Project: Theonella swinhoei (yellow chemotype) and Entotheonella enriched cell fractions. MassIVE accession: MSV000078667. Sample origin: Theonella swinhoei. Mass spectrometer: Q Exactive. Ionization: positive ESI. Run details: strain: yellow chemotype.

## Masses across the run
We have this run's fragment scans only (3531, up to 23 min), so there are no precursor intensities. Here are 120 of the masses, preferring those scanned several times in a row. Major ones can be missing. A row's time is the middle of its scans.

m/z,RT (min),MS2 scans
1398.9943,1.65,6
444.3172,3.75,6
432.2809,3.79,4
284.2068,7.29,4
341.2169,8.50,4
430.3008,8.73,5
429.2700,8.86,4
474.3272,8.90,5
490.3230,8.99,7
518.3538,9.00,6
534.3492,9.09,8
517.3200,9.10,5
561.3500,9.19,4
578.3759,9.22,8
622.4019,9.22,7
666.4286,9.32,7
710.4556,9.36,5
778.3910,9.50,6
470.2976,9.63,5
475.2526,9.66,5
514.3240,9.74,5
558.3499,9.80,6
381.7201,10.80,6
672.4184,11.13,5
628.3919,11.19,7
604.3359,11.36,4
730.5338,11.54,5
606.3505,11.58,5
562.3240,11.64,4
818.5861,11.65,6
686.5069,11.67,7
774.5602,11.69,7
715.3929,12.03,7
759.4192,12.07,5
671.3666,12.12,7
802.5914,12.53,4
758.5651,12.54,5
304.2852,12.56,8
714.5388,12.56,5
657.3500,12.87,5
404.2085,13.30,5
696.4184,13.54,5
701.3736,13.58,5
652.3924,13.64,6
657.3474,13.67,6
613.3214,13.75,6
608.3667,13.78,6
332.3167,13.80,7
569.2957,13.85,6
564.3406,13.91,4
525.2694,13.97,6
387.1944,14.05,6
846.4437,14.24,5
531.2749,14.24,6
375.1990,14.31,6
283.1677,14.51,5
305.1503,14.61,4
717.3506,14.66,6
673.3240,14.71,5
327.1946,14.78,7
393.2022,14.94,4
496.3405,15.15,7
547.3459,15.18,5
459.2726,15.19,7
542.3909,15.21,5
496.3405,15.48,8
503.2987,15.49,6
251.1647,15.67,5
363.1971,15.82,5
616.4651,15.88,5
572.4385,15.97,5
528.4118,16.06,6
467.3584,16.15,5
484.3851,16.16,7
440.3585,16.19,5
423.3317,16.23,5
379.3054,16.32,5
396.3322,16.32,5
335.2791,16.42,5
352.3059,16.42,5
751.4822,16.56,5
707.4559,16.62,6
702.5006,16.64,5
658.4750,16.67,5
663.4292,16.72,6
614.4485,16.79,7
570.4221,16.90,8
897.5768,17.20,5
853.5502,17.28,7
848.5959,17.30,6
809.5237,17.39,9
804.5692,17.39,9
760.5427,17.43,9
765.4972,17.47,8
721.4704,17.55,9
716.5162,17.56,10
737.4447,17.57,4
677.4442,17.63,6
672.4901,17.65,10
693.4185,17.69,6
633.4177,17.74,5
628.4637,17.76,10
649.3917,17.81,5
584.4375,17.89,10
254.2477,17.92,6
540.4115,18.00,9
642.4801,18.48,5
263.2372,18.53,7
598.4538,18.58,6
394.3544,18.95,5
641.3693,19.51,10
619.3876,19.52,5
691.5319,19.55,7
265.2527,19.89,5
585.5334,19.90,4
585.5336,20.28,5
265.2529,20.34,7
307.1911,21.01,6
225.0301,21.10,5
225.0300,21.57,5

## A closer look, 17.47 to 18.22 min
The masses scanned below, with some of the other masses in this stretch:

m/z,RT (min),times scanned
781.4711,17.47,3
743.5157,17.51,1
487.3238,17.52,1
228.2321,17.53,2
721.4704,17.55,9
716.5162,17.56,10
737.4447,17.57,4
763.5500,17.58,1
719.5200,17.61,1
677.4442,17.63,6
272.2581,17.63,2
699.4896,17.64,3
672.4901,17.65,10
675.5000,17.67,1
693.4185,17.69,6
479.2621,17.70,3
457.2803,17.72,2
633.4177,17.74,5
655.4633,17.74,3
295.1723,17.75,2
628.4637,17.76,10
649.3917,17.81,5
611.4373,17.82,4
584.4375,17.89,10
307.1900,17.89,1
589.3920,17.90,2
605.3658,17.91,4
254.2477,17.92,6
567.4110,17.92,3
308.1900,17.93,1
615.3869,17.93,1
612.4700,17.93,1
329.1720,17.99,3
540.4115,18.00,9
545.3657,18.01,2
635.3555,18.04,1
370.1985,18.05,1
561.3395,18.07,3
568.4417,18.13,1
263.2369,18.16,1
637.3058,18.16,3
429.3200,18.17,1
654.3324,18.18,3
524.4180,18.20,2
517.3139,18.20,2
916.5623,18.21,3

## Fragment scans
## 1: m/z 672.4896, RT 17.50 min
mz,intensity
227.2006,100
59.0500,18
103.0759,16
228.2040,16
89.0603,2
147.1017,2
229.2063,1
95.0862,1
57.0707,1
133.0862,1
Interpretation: Likely formula C33H66O12 ([M+NH4]+, ion C33H70NO12+). Estimated probability 0.99.
Assigned peaks: 59.0500 C3H7O+; 103.0759 C5H11O2+; 227.2006 C14H27O2+
Possible structures for C33H66O12 [M+NH4]+ (probability): 0.61 CCCCCCCCCCCC(=O)OCCOCCOCCOCCOCCOCCOCCOCCOCCOCCOC; 0.39 none of these

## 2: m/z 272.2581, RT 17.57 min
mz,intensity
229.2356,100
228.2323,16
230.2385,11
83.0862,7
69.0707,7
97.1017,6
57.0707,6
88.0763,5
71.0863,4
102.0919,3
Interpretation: Best ion formula, uncertain: C16H34NO2+. Some main peaks are unassigned, so the spectrum may be mixed.

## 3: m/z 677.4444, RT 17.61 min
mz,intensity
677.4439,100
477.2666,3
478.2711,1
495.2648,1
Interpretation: Appears at about the same time as scan 1, and the two masses fit one molecule, C33H66O12, as [M+NH4]+ there and [M+Na]+ here. Tentatively CCCCCCCCCCCC(=O)OCCOCCOCCOCCOCCOCCOCCOCCOCCOCCOC or a related isomer (C33H66O12, [M+Na]+). This ion alone may not settle the call. Estimated probability 0.65.
Assigned peaks: 477.2666 C21H42NaO10+; 677.4439 C33H66NaO12+ precursor

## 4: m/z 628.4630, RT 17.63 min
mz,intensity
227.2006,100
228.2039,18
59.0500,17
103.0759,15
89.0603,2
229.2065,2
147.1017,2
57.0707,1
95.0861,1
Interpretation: Likely formula C31H62O11 ([M+NH4]+, ion C31H66NO11+). Estimated probability 0.97.
Assigned peaks: 59.0500 C3H7O+; 103.0759 C5H11O2+; 227.2006 C14H27O2+
Possible structures for C31H62O11 [M+NH4]+ (probability): 0.58 CCCCCCCCCCCC(=O)OCCOCCOCCOCCOCCOCCOCCOCCOCCOC; 0.42 none of these

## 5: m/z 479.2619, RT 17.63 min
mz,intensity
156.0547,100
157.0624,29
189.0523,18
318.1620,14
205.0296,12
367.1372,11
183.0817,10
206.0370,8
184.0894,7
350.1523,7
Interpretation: Best ion formula, uncertain: C25H44NaO3S2+. Estimated probability 0.65.
Assigned peaks: 157.0624 C9H10NaO+; 189.0523 C9H10NaO3+; 367.1372 C17H28NaO3S2+

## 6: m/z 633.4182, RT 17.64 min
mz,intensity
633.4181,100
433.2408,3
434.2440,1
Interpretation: Comes out with scan 4, and the two masses fit one molecule, C31H62O11, as [M+NH4]+ there and [M+Na]+ here. Tentatively CCCCCCCCCCCC(=O)OCCOCCOCCOCCOCCOCCOCCOCCOCCOC or a related isomer (C31H62O11, [M+Na]+). This ion alone may not settle the call. Estimated probability 0.60.
Assigned peaks: 433.2408 C19H38NaO9+; 633.4181 C31H62NaO11+ precursor

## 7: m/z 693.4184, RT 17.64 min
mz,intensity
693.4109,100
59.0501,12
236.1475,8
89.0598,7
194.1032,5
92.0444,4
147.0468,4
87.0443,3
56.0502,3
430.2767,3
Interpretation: Elutes with scan 3, and together they fit one molecule, C33H66O12, as [M+Na]+ there and [M+K]+ here. From this scan alone: By mass alone: 89.0598 C4H9O2+, 87.0443 C4H7O2+, 59.0501 C3H7O+, 56.0502 C3H6N+. No confident formula. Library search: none.

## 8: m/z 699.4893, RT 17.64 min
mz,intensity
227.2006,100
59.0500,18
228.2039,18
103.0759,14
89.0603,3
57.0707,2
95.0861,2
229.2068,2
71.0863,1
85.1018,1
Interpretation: Tentatively CCCCCCCCCCCC(=O)OCCOCCOCCOCCOCCOCCOCCOCCOCCOCCOCCOC or a related isomer (C35H70O13, [M+H]+). Estimated probability 0.68.
Assigned peaks: 59.0500 C3H7O+; 103.0759 C5H11O2+; 227.2006 C14H27O2+

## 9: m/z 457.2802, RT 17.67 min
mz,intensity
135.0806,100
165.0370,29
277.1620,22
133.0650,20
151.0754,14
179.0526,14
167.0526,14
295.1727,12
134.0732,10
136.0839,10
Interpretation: Likely formula C25H44O3S2 ([M+H]+, ion C25H45O3S2+). Estimated probability 0.82.
Assigned peaks: 133.0650 C9H9O+; 135.0806 C9H11O+; 151.0754 C9H11O2+; 165.0370 C9H9OS+; 167.0526 C9H11OS+; 179.0526 C10H11OS+; 277.1620 C17H25OS+; 295.1727 C17H27O2S+

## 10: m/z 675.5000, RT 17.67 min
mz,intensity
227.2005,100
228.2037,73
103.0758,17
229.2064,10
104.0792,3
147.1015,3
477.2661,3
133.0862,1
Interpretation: Best ion formula, uncertain: C32H71N2O12+. This ion alone may not settle the call. Estimated probability 0.52.
Assigned peaks: 103.0758 C5H11O2+; 227.2005 C14H27O2+

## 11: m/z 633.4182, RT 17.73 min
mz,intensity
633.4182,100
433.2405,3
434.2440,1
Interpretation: Appears at about the same time as scan 4, and the two masses fit one molecule, C31H62O11, as [M+NH4]+ there and [M+Na]+ here. Tentatively CCCCCCCCCCCC(=O)OCCOCCOCCOCCOCCOCCOCCOCCOCCOC or a related isomer (C31H62O11, [M+Na]+). This ion alone may not settle the call. Estimated probability 0.66.
Assigned peaks: 433.2405 C19H38NaO9+; 633.4182 C31H62NaO11+ precursor

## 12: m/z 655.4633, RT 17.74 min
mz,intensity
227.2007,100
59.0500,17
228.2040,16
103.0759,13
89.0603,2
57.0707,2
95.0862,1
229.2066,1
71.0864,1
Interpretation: Tentatively CCCCCCCCCCCC(=O)OCCOCCOCCOCCOCCOCCOCCOCCOCCOCCOC or a related isomer (C33H66O12, [M+H]+). Estimated probability 0.57.
Assigned peaks: 59.0500 C3H7O+; 103.0759 C5H11O2+; 227.2007 C14H27O2+

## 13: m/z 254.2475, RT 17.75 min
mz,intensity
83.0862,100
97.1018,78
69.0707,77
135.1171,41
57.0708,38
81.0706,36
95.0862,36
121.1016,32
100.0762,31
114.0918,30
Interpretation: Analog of FA 18:1 amide; mass difference -28.0313, -C2H4. Likely C16H31NO, observed as [M+H]+. Most simply C2H4 fewer (chain two carbons shorter), position undetermined.
Assigned peaks: 57.0708 C4H9+; 69.0707 C5H9+; 81.0706 C6H9+; 83.0862 C6H11+; 95.0862 C7H11+; 97.1018 C7H13+; 100.0762 C5H10NO+; 114.0918 C6H12NO+; 121.1016 C9H13+; 135.1171 C10H15+

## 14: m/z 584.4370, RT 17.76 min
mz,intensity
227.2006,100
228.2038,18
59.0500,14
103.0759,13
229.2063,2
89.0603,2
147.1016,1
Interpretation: Tentatively CCCCCCCCCCCC(=O)OCCOCCOCCOCCOCCOCCOCCOCCOC or a related isomer (C29H58O10, [M+NH4]+). Estimated probability 0.54.
Assigned peaks: 59.0500 C3H7O+; 103.0759 C5H11O2+; 227.2006 C14H27O2+

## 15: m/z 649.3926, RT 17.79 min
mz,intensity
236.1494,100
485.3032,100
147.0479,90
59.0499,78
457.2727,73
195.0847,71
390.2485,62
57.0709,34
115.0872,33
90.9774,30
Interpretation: Elutes with scan 6, and the two masses fit one molecule, C31H62O11, as [M+Na]+ there and [M+K]+ here. The ion is then C31H62KO11+.

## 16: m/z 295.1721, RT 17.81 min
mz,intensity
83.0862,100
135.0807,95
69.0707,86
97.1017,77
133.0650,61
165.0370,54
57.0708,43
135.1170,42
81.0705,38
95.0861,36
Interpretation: By mass alone: 135.1170 C10H15+, 97.1017 C7H13+, 95.0861 C7H11+, 83.0862 C6H11+, 81.0705 C6H9+, 69.0707 C5H9+, 57.0708 C4H9+. No confident formula. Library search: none.

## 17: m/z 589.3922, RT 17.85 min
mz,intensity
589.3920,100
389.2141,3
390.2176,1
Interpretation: Comes out with scan 14, and together they fit one molecule, C29H58O10, as [M+NH4]+ there and [M+Na]+ here. That would make the ion C29H58NaO10+.

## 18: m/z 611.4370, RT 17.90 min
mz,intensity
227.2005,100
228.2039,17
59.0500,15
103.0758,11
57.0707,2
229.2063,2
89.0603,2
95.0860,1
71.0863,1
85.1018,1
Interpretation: This mass peaks at the same time as that of scan 6, and together they fit one molecule, C31H62O11, as [M+Na]+ there and [M+H]+ here. [M+H]+ of C31H62O11; probably CCCCCCCCCCCC(=O)OCCOCCOCCOCCOCCOCCOCCOCCOCCOC or a near isomer. Estimated probability 0.71.
Assigned peaks: 59.0500 C3H7O+; 103.0758 C5H11O2+; 227.2005 C14H27O2+

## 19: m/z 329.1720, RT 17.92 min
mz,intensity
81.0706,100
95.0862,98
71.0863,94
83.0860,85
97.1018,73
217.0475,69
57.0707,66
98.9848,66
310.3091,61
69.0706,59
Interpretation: Best ion formula, uncertain: C18H26NaO4+. Estimated probability 0.52.
Assigned peaks: 57.0707 C4H9+; 69.0706 C5H9+; 71.0863 C5H11+; 81.0706 C6H9+; 83.0860 C6H11+; 95.0862 C7H11+; 97.1018 C7H13+; 217.0475 C10H10NaO4+

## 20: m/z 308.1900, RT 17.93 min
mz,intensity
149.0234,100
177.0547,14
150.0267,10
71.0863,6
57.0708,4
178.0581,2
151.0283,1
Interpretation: By mass alone: 71.0863 C5H11+. Candidate ion formulas, none certain: C14H30NO4S+, score 0.29. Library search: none.

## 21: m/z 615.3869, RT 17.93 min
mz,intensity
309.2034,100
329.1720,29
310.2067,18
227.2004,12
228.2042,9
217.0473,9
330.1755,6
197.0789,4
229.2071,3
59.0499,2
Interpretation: Candidate ion formulas, none certain: C31H55N2O10+, score 0.11. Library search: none.

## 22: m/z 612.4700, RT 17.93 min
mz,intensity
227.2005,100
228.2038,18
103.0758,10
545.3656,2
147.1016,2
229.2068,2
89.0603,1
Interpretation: Likely formula C31H62O10 ([M+NH4]+, ion C31H66NO10+). Estimated probability 0.99.
Assigned peaks: 103.0758 C5H11O2+; 227.2005 C14H27O2+
Possible structures for C31H62O10 [M+NH4]+ (probability): 0.48 CCCCCCCCCCCC(=O)OCCOCCOCCOCCOCCOCCOCCOCCOC(C)C; 0.52 none of these

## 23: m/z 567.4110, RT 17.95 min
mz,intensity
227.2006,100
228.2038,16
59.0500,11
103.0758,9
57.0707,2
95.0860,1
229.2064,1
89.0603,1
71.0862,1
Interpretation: Elutes with scan 14, and together they fit one molecule, C29H58O10, as [M+NH4]+ there and [M+H]+ here. Tentatively CCCCCCCCCCCC(=O)OCCOCCOCCOCCOCCOCCOCCOCCOC or a related isomer (C29H58O10, [M+H]+). Estimated probability 0.69.
Assigned peaks: 59.0500 C3H7O+; 103.0758 C5H11O2+; 227.2006 C14H27O2+

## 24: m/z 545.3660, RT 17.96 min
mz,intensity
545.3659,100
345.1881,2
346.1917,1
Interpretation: Tentatively CCCCCCCCCCCC(=O)OCCOCCOCCOCCOCCOCCOCCOC or a related isomer (C27H54O9, [M+Na]+). Estimated probability 0.66. Likely class: Fatty Acyls. This ion alone may not settle the call.
Assigned peaks: 345.1881 C15H30NaO7+; 545.3659 C27H54NaO9+ precursor

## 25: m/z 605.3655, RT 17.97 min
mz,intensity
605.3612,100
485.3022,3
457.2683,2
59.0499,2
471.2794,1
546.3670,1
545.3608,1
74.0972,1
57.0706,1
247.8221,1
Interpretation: This mass peaks at the same time as that of scan 14, and together they fit one molecule, C29H58O10, as [M+NH4]+ there and [M+K]+ here. From this scan alone: By mass alone: 74.0972 C4H12N+, 59.0499 C3H7O+, 57.0706 C4H9+. No confident formula. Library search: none.

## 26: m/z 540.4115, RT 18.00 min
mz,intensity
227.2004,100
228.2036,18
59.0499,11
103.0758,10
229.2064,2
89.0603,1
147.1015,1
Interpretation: Comes out with scan 24, and together they fit one molecule, C27H54O9, as [M+Na]+ there and [M+NH4]+ here. Tentatively CCCCCCCCCCCC(=O)OCCOCCOCCOCCOCCOCCOCCOC or a related isomer (C27H54O9, [M+NH4]+). Estimated probability 0.50.
Assigned peaks: 59.0499 C3H7O+; 103.0758 C5H11O2+; 227.2004 C14H27O2+

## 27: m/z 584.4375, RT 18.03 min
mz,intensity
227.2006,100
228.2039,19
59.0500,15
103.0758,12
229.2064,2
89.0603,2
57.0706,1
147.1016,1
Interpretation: Tentatively CCCCCCCCCCCC(=O)OCCOCCOCCOCCOCCOCCOCCOCCOC or a related isomer (C29H58O10, [M+NH4]+). Estimated probability 0.54.
Assigned peaks: 59.0500 C3H7O+; 103.0758 C5H11O2+; 227.2006 C14H27O2+

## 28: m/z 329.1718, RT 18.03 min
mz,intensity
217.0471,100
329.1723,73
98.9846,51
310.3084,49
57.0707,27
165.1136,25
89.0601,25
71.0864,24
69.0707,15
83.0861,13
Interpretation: By mass alone: 89.0601 C4H9O2+, 83.0861 C6H11+, 71.0864 C5H11+, 69.0707 C5H9+, 57.0707 C4H9+. No confident formula. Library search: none.

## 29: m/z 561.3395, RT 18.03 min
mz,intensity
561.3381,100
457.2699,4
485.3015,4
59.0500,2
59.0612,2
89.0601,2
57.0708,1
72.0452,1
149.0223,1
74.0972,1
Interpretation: Appears at about the same time as scan 24, and the two masses fit one molecule, C27H54O9, as [M+Na]+ there and [M+K]+ here. Going by this scan only: By mass alone: 89.0601 C4H9O2+, 74.0972 C4H12N+, 72.0452 C3H6NO+, 59.0612 C2H7N2+, 59.0500 C3H7O+, 57.0708 C4H9+. Candidate ion formulas, none certain: C27H49N2O10+, score 0.26. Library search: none.

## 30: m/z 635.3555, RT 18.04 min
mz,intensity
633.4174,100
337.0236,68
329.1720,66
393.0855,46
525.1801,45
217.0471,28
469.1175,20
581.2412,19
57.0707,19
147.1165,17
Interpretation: By mass alone: 57.0707 C4H9+. No confident formula. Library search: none.

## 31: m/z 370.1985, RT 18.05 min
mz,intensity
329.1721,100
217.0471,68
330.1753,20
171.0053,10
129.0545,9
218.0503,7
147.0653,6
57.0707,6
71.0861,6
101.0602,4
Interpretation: By mass alone: 71.0861 C5H11+, 57.0707 C4H9+. No confident formula. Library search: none.

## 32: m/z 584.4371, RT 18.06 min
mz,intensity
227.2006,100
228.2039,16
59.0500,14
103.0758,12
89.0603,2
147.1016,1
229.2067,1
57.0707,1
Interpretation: Tentatively CCCCCCCCCCCC(=O)OCCOCCOCCOCCOCCOCCOCCOCCOC or a related isomer (C29H58O10, [M+NH4]+). Estimated probability 0.54.
Assigned peaks: 59.0500 C3H7O+; 103.0758 C5H11O2+; 227.2006 C14H27O2+

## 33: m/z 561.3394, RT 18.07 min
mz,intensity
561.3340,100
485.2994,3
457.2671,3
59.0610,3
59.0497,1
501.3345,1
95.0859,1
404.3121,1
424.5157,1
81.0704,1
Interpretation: Appears at about the same time as scan 24, and the two masses fit one molecule, C27H54O9, as [M+Na]+ there and [M+K]+ here. Going by this scan only: By mass alone: 95.0859 C7H11+, 81.0704 C6H9+, 59.0610 C2H7N2+, 59.0497 C3H7O+. No confident formula. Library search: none.

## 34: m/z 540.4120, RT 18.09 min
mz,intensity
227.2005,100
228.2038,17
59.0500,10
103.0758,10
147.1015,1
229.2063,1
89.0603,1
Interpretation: Comes out with scan 24, and the two masses fit one molecule, C27H54O9, as [M+Na]+ there and [M+NH4]+ here. Tentatively CCCCCCCCCCCC(=O)OCCOCCOCCOCCOCCOCCOCCOC or a related isomer (C27H54O9, [M+NH4]+). Estimated probability 0.50.
Assigned peaks: 59.0500 C3H7O+; 103.0758 C5H11O2+; 227.2005 C14H27O2+

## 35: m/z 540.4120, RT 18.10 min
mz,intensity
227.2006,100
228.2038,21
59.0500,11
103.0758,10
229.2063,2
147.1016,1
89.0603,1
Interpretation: Appears at about the same time as scan 24, and together they fit one molecule, C27H54O9, as [M+Na]+ there and [M+NH4]+ here. Tentatively CCCCCCCCCCCC(=O)OCCOCCOCCOCCOCCOCCOCCOC or a related isomer (C27H54O9, [M+NH4]+). Estimated probability 0.50.
Assigned peaks: 59.0500 C3H7O+; 103.0758 C5H11O2+; 227.2006 C14H27O2+

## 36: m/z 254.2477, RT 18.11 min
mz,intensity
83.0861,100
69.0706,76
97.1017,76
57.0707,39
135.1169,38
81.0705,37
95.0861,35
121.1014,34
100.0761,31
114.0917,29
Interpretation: Likely formula C16H31NO ([M+H]+, ion C16H32NO+). Estimated probability 0.75.
Assigned peaks: 57.0707 C4H9+; 69.0706 C5H9+; 81.0705 C6H9+; 83.0861 C6H11+; 95.0861 C7H11+; 97.1017 C7H13+; 100.0761 C5H10NO+; 114.0917 C6H12NO+; 121.1014 C9H13+; 135.1169 C10H15+

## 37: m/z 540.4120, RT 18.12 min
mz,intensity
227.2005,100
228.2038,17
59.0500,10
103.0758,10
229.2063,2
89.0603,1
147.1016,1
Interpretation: Comes out with scan 24, and the two masses fit one molecule, C27H54O9, as [M+Na]+ there and [M+NH4]+ here. Tentatively CCCCCCCCCCCC(=O)OCCOCCOCCOCCOCCOCCOCCOC or a related isomer (C27H54O9, [M+NH4]+). Estimated probability 0.50.
Assigned peaks: 59.0500 C3H7O+; 103.0758 C5H11O2+; 227.2005 C14H27O2+

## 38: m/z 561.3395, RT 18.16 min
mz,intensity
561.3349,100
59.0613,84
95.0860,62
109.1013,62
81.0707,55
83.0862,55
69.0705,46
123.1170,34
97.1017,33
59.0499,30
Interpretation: Comes out with scan 24, and together they fit one molecule, C27H54O9, as [M+Na]+ there and [M+K]+ here. Going by this scan only: By mass alone: 123.1170 C9H15+, 109.1013 C8H13+, 97.1017 C7H13+, 95.0860 C7H11+, 83.0862 C6H11+, 81.0707 C6H9+, 69.0705 C5H9+, 59.0613 C2H7N2+, 59.0499 C3H7O+. Candidate ion formulas, none certain: C27H49N2O10+, score 0.17. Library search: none.

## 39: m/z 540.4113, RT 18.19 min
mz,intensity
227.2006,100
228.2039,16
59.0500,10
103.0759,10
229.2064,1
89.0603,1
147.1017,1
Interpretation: This mass peaks at the same time as that of scan 24, and together they fit one molecule, C27H54O9, as [M+Na]+ there and [M+NH4]+ here. Tentatively CCCCCCCCCCCC(=O)OCCOCCOCCOCCOCCOCCOCCOC or a related isomer (C27H54O9, [M+NH4]+). Estimated probability 0.50.
Assigned peaks: 59.0500 C3H7O+; 103.0759 C5H11O2+; 227.2006 C14H27O2+

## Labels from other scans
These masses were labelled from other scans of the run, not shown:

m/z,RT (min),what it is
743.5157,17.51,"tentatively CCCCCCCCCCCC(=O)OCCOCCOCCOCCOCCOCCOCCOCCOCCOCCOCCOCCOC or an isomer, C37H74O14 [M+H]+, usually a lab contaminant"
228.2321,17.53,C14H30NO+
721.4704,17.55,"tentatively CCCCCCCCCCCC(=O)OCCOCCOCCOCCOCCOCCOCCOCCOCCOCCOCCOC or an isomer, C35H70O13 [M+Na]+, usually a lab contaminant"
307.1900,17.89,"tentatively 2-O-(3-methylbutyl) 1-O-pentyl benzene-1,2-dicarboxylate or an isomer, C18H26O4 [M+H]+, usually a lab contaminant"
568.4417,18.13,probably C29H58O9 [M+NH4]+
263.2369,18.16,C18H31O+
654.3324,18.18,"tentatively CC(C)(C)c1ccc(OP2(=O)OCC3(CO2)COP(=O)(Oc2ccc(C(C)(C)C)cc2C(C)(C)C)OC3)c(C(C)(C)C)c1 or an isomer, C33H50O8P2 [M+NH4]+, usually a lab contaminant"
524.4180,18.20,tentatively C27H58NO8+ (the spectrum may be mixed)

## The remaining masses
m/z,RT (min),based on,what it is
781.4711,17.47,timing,"probably [M+K]+ of the molecule that gives 743.5157 (C37H74O14), usually a lab contaminant"
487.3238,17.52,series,"likely a PEG-type polymer or detergent, in a series with steps of C2H4O"
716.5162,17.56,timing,"probably [M+NH4]+ of the molecule that gives 699.4896 (C35H70O13), usually a lab contaminant"
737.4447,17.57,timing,"probably [M+K]+ of the molecule that gives 699.4896 (C35H70O13), usually a lab contaminant"
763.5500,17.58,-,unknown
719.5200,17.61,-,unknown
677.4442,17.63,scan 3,"tentatively CCCCCCCCCCCC(=O)OCCOCCOCCOCCOCCOCCOCCOCCOCCOCCOC or an isomer, C33H66O12 [M+Na]+, usually a lab contaminant"
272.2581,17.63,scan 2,tentatively C16H34NO2+ (the spectrum may be mixed)
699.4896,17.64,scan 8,"tentatively CCCCCCCCCCCC(=O)OCCOCCOCCOCCOCCOCCOCCOCCOCCOCCOCCOC or an isomer, C35H70O13 [M+H]+, usually a lab contaminant"
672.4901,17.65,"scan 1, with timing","probably [M+NH4]+ of the molecule that gives 677.4442 (C33H66O12), usually a lab contaminant"
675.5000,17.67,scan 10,tentatively C32H71N2O12+
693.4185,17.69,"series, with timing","probably [M+K]+ of the molecule that gives 655.4633 (C33H66O12), usually a lab contaminant"
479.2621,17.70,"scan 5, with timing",probably [M+Na]+ of the molecule that gives 457.2803 (C25H44O3S2)
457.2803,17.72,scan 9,probably C25H44O3S2 [M+H]+
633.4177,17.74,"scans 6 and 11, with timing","probably [M+Na]+ of the molecule that gives 611.4373 (C31H62O11), usually a lab contaminant"
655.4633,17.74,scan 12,"tentatively CCCCCCCCCCCC(=O)OCCOCCOCCOCCOCCOCCOCCOCCOCCOCCOC or an isomer, C33H66O12 [M+H]+, usually a lab contaminant"
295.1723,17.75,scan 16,unknown
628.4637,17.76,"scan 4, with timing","probably [M+NH4]+ of the molecule that gives 611.4373 (C31H62O11), usually a lab contaminant"
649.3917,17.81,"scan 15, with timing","probably [M+K]+ of the molecule that gives 611.4373 (C31H62O11), usually a lab contaminant"
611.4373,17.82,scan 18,"likely CCCCCCCCCCCC(=O)OCCOCCOCCOCCOCCOCCOCCOCCOCCOC or an isomer, C31H62O11 [M+H]+, usually a lab contaminant"
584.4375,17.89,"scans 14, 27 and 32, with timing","probably [M+NH4]+ of the molecule that gives 567.4110 (tentatively CCCCCCCCCCCC(=O)OCCOCCOCCOCCOCCOCCOCCOCCOC or an isomer), usually a lab contaminant"
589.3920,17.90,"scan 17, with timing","probably [M+Na]+ of the molecule that gives 567.4110 (tentatively CCCCCCCCCCCC(=O)OCCOCCOCCOCCOCCOCCOCCOCCOC or an isomer), usually a lab contaminant"
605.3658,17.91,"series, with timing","probably [M+K]+ of the molecule that gives 567.4110 (tentatively CCCCCCCCCCCC(=O)OCCOCCOCCOCCOCCOCCOCCOCCOC or an isomer), usually a lab contaminant"
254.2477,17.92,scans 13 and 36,probably C16H31NO [M+H]+
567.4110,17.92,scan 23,"tentatively CCCCCCCCCCCC(=O)OCCOCCOCCOCCOCCOCCOCCOCCOC or an isomer, C29H58O10 [M+H]+, usually a lab contaminant"
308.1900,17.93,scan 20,unknown
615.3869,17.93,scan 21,unknown
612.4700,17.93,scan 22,probably C31H62O10 [M+NH4]+
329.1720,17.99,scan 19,tentatively C18H26NaO4+
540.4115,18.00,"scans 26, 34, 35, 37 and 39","tentatively CCCCCCCCCCCC(=O)OCCOCCOCCOCCOCCOCCOCCOC or an isomer, C27H54O9 [M+NH4]+, usually a lab contaminant"
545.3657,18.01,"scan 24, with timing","probably [M+Na]+ of the molecule that gives 540.4115 (tentatively CCCCCCCCCCCC(=O)OCCOCCOCCOCCOCCOCCOCCOC or an isomer), usually a lab contaminant"
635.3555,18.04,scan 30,unknown
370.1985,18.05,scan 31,unknown
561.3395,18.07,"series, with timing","probably [M+K]+ of the molecule that gives 540.4115 (tentatively CCCCCCCCCCCC(=O)OCCOCCOCCOCCOCCOCCOCCOC or an isomer), usually a lab contaminant"
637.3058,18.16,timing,"probably [M+H]+ of the molecule that gives 654.3324 (C33H50O8P2), usually a lab contaminant"
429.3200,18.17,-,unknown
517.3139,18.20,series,"likely a PEG-type polymer or detergent, in a series with steps of C2H4O"
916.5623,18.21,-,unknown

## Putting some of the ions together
- At 17.51 min, 2 masses probably come from one molecule, tentatively CCCCCCCCCCCC(=O)OCCOCCOCCOCCOCCOCCOCCOCCOCCOCCOCCOCCOC or an isomer (C37H74O14), usually a lab contaminant: 743.5157 [M+H]+ and 781.4711 [M+K]+.
- At 17.63 min, 2 masses probably come from one molecule, tentatively CCCCCCCCCCCC(=O)OCCOCCOCCOCCOCCOCCOCCOCCOCCOCCOC or an isomer (C33H66O12), usually a lab contaminant: 677.4442 [M+Na]+ and 672.4901 [M+NH4]+.
- At 17.64 min, 3 masses probably come from one molecule, tentatively CCCCCCCCCCCC(=O)OCCOCCOCCOCCOCCOCCOCCOCCOCCOCCOCCOC or an isomer (C35H70O13), usually a lab contaminant: 699.4896 [M+H]+, 716.5162 [M+NH4]+ and 737.4447 [M+K]+.
- At 17.72 min, 2 masses probably come from one molecule, C25H44O3S2: 457.2803 [M+H]+ and 479.2621 [M+Na]+.
- At 17.74 min, 2 masses probably come from one molecule, tentatively CCCCCCCCCCCC(=O)OCCOCCOCCOCCOCCOCCOCCOCCOCCOCCOC or an isomer (C33H66O12), usually a lab contaminant: 655.4633 [M+H]+ and 693.4185 [M+K]+.
- At 17.82 min, 4 masses probably come from one molecule, likely CCCCCCCCCCCC(=O)OCCOCCOCCOCCOCCOCCOCCOCCOCCOC or an isomer (C31H62O11), usually a lab contaminant: 611.4373 [M+H]+, 633.4177 [M+Na]+, 628.4637 [M+NH4]+ and 649.3917 [M+K]+.
- At 17.92 min, 4 masses probably come from one molecule, tentatively CCCCCCCCCCCC(=O)OCCOCCOCCOCCOCCOCCOCCOCCOC or an isomer (C29H58O10), usually a lab contaminant: 567.4110 [M+H]+, 589.3920 [M+Na]+, 584.4375 [M+NH4]+ and 605.3658 [M+K]+.
- At 18.00 min, 3 masses probably come from one molecule, tentatively CCCCCCCCCCCC(=O)OCCOCCOCCOCCOCCOCCOCCOC or an isomer (C27H54O9), usually a lab contaminant: 540.4115 [M+NH4]+, 545.3657 [M+Na]+ and 561.3395 [M+K]+.
- At 18.18 min, 2 masses probably come from one molecule, tentatively CC(C)(C)c1ccc(OP2(=O)OCC3(CO2)COP(=O)(Oc2ccc(C(C)(C)C)cc2C(C)(C)C)OC3)c(C(C)(C)C)c1 or an isomer (C33H50O8P2), usually a lab contaminant: 654.3324 [M+NH4]+ and 637.3058 [M+H]+.